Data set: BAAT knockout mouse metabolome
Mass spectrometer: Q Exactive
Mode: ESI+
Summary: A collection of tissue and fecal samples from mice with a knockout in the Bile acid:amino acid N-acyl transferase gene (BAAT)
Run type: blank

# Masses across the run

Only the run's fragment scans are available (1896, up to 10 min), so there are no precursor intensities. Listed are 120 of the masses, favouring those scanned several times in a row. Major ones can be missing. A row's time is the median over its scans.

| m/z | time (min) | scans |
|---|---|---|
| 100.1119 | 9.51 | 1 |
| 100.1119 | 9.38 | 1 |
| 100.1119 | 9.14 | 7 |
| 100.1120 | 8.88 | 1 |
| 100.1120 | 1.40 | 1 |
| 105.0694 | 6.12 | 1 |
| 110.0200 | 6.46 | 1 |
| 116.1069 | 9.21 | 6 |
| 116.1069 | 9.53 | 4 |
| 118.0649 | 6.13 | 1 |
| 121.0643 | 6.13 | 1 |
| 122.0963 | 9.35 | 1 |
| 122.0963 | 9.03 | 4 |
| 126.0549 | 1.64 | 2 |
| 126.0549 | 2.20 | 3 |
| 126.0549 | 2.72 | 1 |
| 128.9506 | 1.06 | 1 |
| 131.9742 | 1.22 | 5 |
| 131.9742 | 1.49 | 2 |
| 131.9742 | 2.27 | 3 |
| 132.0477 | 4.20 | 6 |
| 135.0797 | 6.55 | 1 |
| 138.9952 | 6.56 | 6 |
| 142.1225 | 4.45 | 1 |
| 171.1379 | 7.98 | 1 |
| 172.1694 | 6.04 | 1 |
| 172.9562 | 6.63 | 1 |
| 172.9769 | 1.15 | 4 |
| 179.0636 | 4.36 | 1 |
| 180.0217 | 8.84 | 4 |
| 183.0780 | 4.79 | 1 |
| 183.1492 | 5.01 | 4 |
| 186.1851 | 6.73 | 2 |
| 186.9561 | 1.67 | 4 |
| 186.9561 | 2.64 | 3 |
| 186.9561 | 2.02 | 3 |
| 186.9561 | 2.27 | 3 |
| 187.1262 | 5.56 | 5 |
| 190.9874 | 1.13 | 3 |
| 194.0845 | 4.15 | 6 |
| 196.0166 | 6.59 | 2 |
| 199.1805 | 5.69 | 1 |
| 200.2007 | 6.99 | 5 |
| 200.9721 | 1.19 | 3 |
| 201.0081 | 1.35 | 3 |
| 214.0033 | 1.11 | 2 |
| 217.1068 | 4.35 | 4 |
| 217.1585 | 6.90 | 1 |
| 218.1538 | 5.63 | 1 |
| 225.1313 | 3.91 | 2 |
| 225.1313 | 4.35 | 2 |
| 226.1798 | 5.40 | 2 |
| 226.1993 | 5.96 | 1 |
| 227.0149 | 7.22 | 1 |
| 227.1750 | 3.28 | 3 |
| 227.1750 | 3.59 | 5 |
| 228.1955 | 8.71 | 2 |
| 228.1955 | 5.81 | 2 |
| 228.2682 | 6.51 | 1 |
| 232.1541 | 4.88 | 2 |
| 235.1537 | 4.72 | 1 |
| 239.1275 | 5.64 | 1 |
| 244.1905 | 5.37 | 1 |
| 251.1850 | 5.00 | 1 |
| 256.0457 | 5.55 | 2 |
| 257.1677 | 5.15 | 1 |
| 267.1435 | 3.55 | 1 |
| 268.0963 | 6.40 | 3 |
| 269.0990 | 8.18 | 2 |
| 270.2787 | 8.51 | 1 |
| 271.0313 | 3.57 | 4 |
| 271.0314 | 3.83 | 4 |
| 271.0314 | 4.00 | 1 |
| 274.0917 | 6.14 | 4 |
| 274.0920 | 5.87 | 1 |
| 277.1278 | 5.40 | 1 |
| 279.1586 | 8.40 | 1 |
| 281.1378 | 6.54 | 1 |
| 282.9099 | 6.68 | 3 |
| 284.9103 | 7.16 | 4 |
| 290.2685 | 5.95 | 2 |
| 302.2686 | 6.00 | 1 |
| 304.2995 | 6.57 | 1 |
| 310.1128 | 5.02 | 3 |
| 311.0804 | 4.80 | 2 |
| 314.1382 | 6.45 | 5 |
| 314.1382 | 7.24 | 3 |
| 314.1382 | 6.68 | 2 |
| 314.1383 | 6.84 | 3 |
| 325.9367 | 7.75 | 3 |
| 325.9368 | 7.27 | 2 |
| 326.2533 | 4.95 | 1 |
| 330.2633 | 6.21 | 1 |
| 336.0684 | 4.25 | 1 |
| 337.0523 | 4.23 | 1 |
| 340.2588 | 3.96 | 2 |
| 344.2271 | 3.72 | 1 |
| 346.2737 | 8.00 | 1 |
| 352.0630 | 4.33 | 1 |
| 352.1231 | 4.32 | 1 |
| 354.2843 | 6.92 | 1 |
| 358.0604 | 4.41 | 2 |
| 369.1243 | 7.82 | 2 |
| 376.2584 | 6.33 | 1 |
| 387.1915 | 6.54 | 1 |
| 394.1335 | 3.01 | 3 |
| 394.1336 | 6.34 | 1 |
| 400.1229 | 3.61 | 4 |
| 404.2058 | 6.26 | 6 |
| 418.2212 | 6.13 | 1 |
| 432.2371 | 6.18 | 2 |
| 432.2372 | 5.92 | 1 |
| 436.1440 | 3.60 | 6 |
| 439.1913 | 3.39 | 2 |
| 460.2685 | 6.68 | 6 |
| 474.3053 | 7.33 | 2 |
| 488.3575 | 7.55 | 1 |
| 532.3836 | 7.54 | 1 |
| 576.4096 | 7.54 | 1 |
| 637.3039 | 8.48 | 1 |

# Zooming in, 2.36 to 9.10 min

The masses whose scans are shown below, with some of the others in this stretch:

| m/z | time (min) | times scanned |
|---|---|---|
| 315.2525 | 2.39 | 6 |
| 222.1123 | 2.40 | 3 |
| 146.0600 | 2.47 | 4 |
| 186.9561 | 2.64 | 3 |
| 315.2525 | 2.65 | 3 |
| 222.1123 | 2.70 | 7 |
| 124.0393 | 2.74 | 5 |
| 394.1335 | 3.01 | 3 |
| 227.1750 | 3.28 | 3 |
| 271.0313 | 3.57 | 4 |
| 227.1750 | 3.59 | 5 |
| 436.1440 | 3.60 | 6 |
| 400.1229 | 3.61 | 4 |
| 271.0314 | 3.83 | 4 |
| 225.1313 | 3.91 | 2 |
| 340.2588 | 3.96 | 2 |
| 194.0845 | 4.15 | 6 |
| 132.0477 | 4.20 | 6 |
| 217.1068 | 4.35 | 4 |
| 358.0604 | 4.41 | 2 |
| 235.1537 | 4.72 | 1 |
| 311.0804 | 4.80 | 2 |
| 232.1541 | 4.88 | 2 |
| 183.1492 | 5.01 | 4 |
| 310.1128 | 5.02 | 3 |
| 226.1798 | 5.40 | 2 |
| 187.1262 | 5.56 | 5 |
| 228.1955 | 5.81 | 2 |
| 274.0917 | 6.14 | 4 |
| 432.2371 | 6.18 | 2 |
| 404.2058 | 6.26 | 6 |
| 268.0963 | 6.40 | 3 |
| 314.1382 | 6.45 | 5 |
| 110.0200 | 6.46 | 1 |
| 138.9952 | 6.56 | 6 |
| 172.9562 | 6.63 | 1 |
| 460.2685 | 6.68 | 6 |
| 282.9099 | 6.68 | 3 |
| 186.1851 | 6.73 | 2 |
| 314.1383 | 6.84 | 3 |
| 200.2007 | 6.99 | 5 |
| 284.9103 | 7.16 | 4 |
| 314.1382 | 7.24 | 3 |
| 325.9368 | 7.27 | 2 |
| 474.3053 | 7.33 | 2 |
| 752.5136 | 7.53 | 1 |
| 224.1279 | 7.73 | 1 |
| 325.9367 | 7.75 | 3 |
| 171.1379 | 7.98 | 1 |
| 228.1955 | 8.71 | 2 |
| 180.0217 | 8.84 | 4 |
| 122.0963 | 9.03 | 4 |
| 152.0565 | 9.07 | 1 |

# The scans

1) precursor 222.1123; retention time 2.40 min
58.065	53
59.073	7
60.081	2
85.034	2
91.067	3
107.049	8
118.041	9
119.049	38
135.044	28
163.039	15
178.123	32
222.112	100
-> Composition C12H16NO3+; not identified further.
Annotated peaks: m/z 58.065 C3H8N+; m/z 60.081 C3H10N+; m/z 107.049 C7H7O+; m/z 118.041 C8H6O+•; m/z 119.049 C8H7O+; m/z 135.044 C8H7O2+ (loss of C4H9NO); m/z 163.039 C9H7O3+ (loss of C3H9N); m/z 178.123 C11H16NO+ (loss of CO2); m/z 222.112 C12H16NO3+ precursor

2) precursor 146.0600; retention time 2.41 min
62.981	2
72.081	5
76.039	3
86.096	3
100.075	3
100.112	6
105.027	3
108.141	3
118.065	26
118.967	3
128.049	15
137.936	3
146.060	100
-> Composition C9H8NO+; not identified further.
Annotated peaks: m/z 118.065 C8H8N+ (loss of CO); m/z 128.049 C9H6N+ (loss of H2O); m/z 146.060 C9H8NO+ precursor

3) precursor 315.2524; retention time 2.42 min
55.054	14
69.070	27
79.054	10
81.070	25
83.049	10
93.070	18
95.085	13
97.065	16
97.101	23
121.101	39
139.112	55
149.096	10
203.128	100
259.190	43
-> Putatively Dibutyl sebacate (C18H34O4, [M+H]+): CCCCOC(=O)CCCCCCCCC(=O)OCCCC. (Lipids and lipid-like molecules > Fatty Acyls).
Annotated peaks: m/z 55.054 C4H7+; m/z 69.070 C5H9+; m/z 79.054 C6H7+; m/z 81.070 C6H9+; m/z 83.049 C5H7O+; m/z 93.070 C7H9+; m/z 95.085 C7H11+; m/z 97.065 C6H9O+; m/z 97.101 C7H13+; m/z 121.101 C9H13+; m/z 139.112 C9H15O+; m/z 149.096 C10H13O+; m/z 203.128 C10H19O4+; m/z 259.190 C14H27O4+ (*OC(=O)CCCCCCCCC(=O)OCCCC)

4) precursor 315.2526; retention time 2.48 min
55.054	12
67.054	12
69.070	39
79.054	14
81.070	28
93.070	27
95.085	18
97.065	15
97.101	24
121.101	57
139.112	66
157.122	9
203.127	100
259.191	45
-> C18H34O4, seen as [M+H]+. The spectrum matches Dibutyl sebacate, CCCCOC(=O)CCCCCCCCC(=O)OCCCC (MSI level 2). Class: Lipids and lipid-like molecules > Fatty Acyls.
Annotated peaks: m/z 55.054 C4H7+; m/z 67.054 C5H7+; m/z 69.070 C5H9+; m/z 79.054 C6H7+; m/z 81.070 C6H9+; m/z 93.070 C7H9+; m/z 95.085 C7H11+; m/z 97.065 C6H9O+; m/z 97.101 C7H13+; m/z 121.101 C9H13+; m/z 139.112 C9H15O+; m/z 157.122 C9H17O2+ (*CCCCC(=O)OCCCC); m/z 203.127 C10H19O4+

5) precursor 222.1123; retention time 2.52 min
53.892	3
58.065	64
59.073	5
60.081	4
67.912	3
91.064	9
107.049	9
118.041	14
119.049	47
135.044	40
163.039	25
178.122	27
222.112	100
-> Composition C12H16NO3+; not identified further.
Annotated peaks: m/z 58.065 C3H8N+; m/z 60.081 C3H10N+; m/z 107.049 C7H7O+; m/z 118.041 C8H6O+•; m/z 119.049 C8H7O+; m/z 135.044 C8H7O2+ (loss of C4H9NO); m/z 163.039 C9H7O3+ (loss of C3H9N); m/z 178.122 C11H16NO+ (loss of CO2); m/z 222.112 C12H16NO3+ precursor

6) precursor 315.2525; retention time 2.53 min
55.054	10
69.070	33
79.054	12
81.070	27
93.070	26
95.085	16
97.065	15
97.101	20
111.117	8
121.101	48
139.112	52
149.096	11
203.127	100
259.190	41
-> [M+H]+ of Dibutyl sebacate (C18H34O4); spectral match. CCCCOC(=O)CCCCCCCCC(=O)OCCCC. (Lipids and lipid-like molecules > Fatty Acyls).
Annotated peaks: m/z 55.054 C4H7+; m/z 69.070 C5H9+; m/z 79.054 C6H7+; m/z 81.070 C6H9+; m/z 93.070 C7H9+; m/z 95.085 C7H11+; m/z 97.065 C6H9O+; m/z 97.101 C7H13+; m/z 111.117 C8H15+; m/z 121.101 C9H13+; m/z 139.112 C9H15O+; m/z 149.096 C10H13O+; m/z 203.127 C10H19O4+; m/z 259.190 C14H27O4+ (*OC(=O)CCCCCCCCC(=O)OCCCC)

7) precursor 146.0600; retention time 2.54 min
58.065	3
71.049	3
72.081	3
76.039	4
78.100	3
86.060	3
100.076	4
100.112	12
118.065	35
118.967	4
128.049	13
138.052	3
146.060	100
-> Composition C9H8NO+; not identified further.
Annotated peaks: m/z 118.065 C8H8N+ (loss of CO); m/z 128.049 C9H6N+ (loss of H2O); m/z 146.060 C9H8NO+ precursor

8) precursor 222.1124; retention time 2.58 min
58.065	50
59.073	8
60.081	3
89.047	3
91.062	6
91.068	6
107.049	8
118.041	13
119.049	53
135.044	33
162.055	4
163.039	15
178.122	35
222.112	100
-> Composition C12H16NO3+; not identified further.
Annotated peaks: m/z 58.065 C3H8N+; m/z 60.081 C3H10N+; m/z 107.049 C7H7O+; m/z 118.041 C8H6O+•; m/z 119.049 C8H7O+; m/z 135.044 C8H7O2+ (loss of C4H9NO); m/z 162.055 C9H8NO2+ (loss of C3H8O); m/z 163.039 C9H7O3+ (loss of C3H9N); m/z 178.122 C11H16NO+ (loss of CO2); m/z 222.112 C12H16NO3+ precursor

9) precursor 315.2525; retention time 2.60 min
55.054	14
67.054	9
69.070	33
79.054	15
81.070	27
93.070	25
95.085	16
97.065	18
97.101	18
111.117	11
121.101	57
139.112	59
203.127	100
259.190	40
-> Dibutyl sebacate, C18H34O4, [M+H]+, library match (level 2). SMILES CCCCOC(=O)CCCCCCCCC(=O)OCCCC. Compound class: Lipids and lipid-like molecules > Fatty Acyls.
Annotated peaks: m/z 55.054 C4H7+; m/z 67.054 C5H7+; m/z 69.070 C5H9+; m/z 79.054 C6H7+; m/z 81.070 C6H9+; m/z 93.070 C7H9+; m/z 95.085 C7H11+; m/z 97.065 C6H9O+; m/z 97.101 C7H13+; m/z 111.117 C8H15+; m/z 121.101 C9H13+; m/z 139.112 C9H15O+; m/z 203.127 C10H19O4+; m/z 259.190 C14H27O4+ (*OC(=O)CCCCCCCCC(=O)OCCCC)

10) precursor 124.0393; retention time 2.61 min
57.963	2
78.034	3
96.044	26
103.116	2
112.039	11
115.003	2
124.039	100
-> Composition C6H6NO2+; not identified further.
Annotated peaks: m/z 78.034 C5H4N+ (loss of CH2O2); m/z 96.044 C5H6NO+ (loss of CO); m/z 124.039 C6H6NO2+ precursor

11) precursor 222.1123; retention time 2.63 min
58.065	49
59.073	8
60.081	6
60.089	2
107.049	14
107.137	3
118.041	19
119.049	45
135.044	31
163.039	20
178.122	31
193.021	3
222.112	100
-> Composition C12H16NO3+; not identified further.
Annotated peaks: m/z 58.065 C3H8N+; m/z 60.081 C3H10N+; m/z 107.049 C7H7O+; m/z 118.041 C8H6O+•; m/z 119.049 C8H7O+; m/z 135.044 C8H7O2+ (loss of C4H9NO); m/z 163.039 C9H7O3+ (loss of C3H9N); m/z 178.122 C11H16NO+ (loss of CO2); m/z 222.112 C12H16NO3+ precursor

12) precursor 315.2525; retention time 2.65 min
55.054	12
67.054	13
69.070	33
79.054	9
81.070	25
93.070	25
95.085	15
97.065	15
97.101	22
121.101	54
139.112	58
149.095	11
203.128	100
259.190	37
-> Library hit: Dibutyl sebacate; C18H34O4; [M+H]+; CCCCOC(=O)CCCCCCCCC(=O)OCCCC. (Fatty Acyls).
Annotated peaks: m/z 55.054 C4H7+; m/z 67.054 C5H7+; m/z 69.070 C5H9+; m/z 79.054 C6H7+; m/z 81.070 C6H9+; m/z 93.070 C7H9+; m/z 95.085 C7H11+; m/z 97.065 C6H9O+; m/z 97.101 C7H13+; m/z 121.101 C9H13+; m/z 139.112 C9H15O+; m/z 149.095 C10H13O+; m/z 203.128 C10H19O4+; m/z 259.190 C14H27O4+ (*OC(=O)CCCCCCCCC(=O)OCCCC)

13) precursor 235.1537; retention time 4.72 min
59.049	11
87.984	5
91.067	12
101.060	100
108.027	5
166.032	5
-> Likely formula C11H22O5 ([M+H]+, ion C11H23O5+).
Annotated peaks: m/z 59.049 C3H7O+; m/z 101.060 C5H9O2+

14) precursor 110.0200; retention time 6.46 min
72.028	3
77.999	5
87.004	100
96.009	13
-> Likely inorganic or metal-containing ion.

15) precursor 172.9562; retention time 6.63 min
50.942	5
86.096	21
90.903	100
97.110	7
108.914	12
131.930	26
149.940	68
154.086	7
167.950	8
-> Likely inorganic or metal-containing ion.

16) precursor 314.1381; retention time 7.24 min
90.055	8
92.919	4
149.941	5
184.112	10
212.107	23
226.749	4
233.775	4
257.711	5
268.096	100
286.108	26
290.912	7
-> Likely Coumarin 314, CCOC(=O)c1cc2cc3c4c(c2oc1=O)CCCN4CCC3 (C18H19NO4, [M+H]+). Likely class: Coumarins and derivatives.
Chance of each structure for C18H19NO4 [M+H]+: Coumarin 314, CCOC(=O)c1cc2cc3c4c(c2oc1=O)CCCN4CCC3: 0.89; other: 0.11
Annotated peaks: m/z 90.055 C3H8NO2+; m/z 184.112 C13H14N+; m/z 212.107 C14H14NO+; m/z 268.096 C16H14NO3+ (loss of C2H6O); m/z 286.108 C16H16NO4+ (loss of C2H4)

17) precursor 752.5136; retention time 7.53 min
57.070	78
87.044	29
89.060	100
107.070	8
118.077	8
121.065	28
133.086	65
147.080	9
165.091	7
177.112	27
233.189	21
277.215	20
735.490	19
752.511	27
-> Likely CC(C)(C)CC(C)(C)c1ccc(OCCOCCOCCOCCOCCOCCOCCOCCOCCOCCOCCOCCO)cc1 (C38H70O13, [M+NH4]+). Likely class: Benzene and substituted derivatives.
Chance of each structure for C38H70O13 [M+NH4]+: CC(C)(C)CC(C)(C)c1ccc(OCCOCCOCCOCCOCCOCCOCCOCCOCCOCCOCCOCCO)cc1: 0.74; CCCCCCCCc1ccc(OCCOCCOCCOCCOCCOCCOCCOCCOCCOCCOCCOCCO)cc1: 0.04; other: 0.22
Annotated peaks: m/z 57.070 C4H9+ (*C(C)(C)C); m/z 87.044 C4H7O2+; m/z 89.060 C4H9O2+ (*CCOCCO); m/z 107.070 C4H11O3+ (*OCCOCCO); m/z 121.065 C8H9O+; m/z 133.086 C6H13O3+ (*CCOCCOCCO); m/z 147.080 C10H11O+; m/z 165.091 C10H13O2+; m/z 177.112 C8H17O4+ (*CCOCCOCCOCCO); m/z 233.189 C16H25O+ (*CCOc1ccc(C(C)(C)CC(C)(C)C)cc1); m/z 752.511 C38H74NO13+ precursor

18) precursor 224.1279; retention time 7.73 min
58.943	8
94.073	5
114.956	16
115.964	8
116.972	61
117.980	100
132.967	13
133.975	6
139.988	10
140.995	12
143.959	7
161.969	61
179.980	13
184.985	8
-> Likely inorganic or metal-containing ion.

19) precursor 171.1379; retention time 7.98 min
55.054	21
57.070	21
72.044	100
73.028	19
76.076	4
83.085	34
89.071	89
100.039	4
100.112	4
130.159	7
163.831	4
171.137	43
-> Likely formula C10H18O2 ([M+H]+, ion C10H19O2+).

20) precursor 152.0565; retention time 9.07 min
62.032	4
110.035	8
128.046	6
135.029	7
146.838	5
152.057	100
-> Composition C5H6N5O+; not identified further.

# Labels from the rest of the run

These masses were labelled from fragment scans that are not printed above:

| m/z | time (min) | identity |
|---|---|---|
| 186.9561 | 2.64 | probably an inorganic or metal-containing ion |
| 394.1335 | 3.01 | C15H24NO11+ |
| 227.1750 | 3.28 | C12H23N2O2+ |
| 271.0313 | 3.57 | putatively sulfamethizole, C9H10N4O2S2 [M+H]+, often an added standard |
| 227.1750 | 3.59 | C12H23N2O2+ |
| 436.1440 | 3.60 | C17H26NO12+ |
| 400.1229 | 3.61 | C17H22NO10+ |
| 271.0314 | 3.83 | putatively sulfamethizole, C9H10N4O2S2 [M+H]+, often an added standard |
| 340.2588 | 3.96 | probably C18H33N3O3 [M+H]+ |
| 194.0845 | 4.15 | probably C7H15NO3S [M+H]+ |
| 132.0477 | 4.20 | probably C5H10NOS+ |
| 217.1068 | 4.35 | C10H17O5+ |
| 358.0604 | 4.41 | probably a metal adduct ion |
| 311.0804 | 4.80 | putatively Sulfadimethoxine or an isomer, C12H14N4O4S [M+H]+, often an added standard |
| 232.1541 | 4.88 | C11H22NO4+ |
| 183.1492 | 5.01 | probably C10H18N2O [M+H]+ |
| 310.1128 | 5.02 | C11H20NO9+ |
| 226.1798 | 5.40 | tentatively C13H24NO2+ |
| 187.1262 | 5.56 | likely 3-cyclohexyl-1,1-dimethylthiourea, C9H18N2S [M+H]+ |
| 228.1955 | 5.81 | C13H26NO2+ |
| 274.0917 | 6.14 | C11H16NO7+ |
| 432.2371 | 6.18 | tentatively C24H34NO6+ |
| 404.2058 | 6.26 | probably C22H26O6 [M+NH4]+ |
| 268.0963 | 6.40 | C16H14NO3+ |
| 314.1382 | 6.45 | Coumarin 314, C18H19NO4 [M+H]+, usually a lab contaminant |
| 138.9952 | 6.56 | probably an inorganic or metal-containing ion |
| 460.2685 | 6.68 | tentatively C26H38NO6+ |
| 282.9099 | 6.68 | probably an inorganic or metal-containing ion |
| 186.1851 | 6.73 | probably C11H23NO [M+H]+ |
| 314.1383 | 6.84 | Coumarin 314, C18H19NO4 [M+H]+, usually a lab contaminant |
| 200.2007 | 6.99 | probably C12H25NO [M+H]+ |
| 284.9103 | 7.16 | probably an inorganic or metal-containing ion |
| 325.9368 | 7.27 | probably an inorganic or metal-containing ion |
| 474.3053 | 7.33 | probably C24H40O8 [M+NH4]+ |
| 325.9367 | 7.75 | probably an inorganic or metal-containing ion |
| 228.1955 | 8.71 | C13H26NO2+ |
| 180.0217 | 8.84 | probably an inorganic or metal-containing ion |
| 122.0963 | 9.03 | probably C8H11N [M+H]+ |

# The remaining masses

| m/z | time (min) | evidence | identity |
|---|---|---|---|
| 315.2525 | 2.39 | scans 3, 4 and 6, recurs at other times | putatively Dibutyl sebacate, C18H34O4 [M+H]+, usually a lab contaminant (perhaps background, or a peak's tail) |
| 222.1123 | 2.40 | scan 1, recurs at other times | C12H16NO3+ (perhaps background, or a peak's tail) |
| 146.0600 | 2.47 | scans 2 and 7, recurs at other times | C9H8NO+ (perhaps background, or a peak's tail) |
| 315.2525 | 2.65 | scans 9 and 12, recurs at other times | putatively Dibutyl sebacate, C18H34O4 [M+H]+, usually a lab contaminant (perhaps background, or a peak's tail) |
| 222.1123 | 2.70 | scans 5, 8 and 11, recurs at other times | C12H16NO3+ (perhaps background, or a peak's tail) |
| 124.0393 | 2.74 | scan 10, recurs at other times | C6H6NO2+ (perhaps background, or a peak's tail) |
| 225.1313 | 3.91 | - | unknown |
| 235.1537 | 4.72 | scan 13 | probably C11H22O5 [M+H]+ |
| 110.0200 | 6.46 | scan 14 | probably an inorganic or metal-containing ion |
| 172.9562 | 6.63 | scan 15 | probably an inorganic or metal-containing ion |
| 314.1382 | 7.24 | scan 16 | likely Coumarin 314, C18H19NO4 [M+H]+, usually a lab contaminant |
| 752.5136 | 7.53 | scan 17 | likely CC(C)(C)CC(C)(C)c1ccc(OCCOCCOCCOCCOCCOCCOCCOCCOCCOCCOCCOCCO)cc1, C38H70O13 [M+NH4]+, usually a lab contaminant |
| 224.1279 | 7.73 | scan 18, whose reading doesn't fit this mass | unknown |
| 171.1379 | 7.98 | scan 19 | probably C10H18O2 [M+H]+ |
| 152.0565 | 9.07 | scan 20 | probably C5H6N5O+ |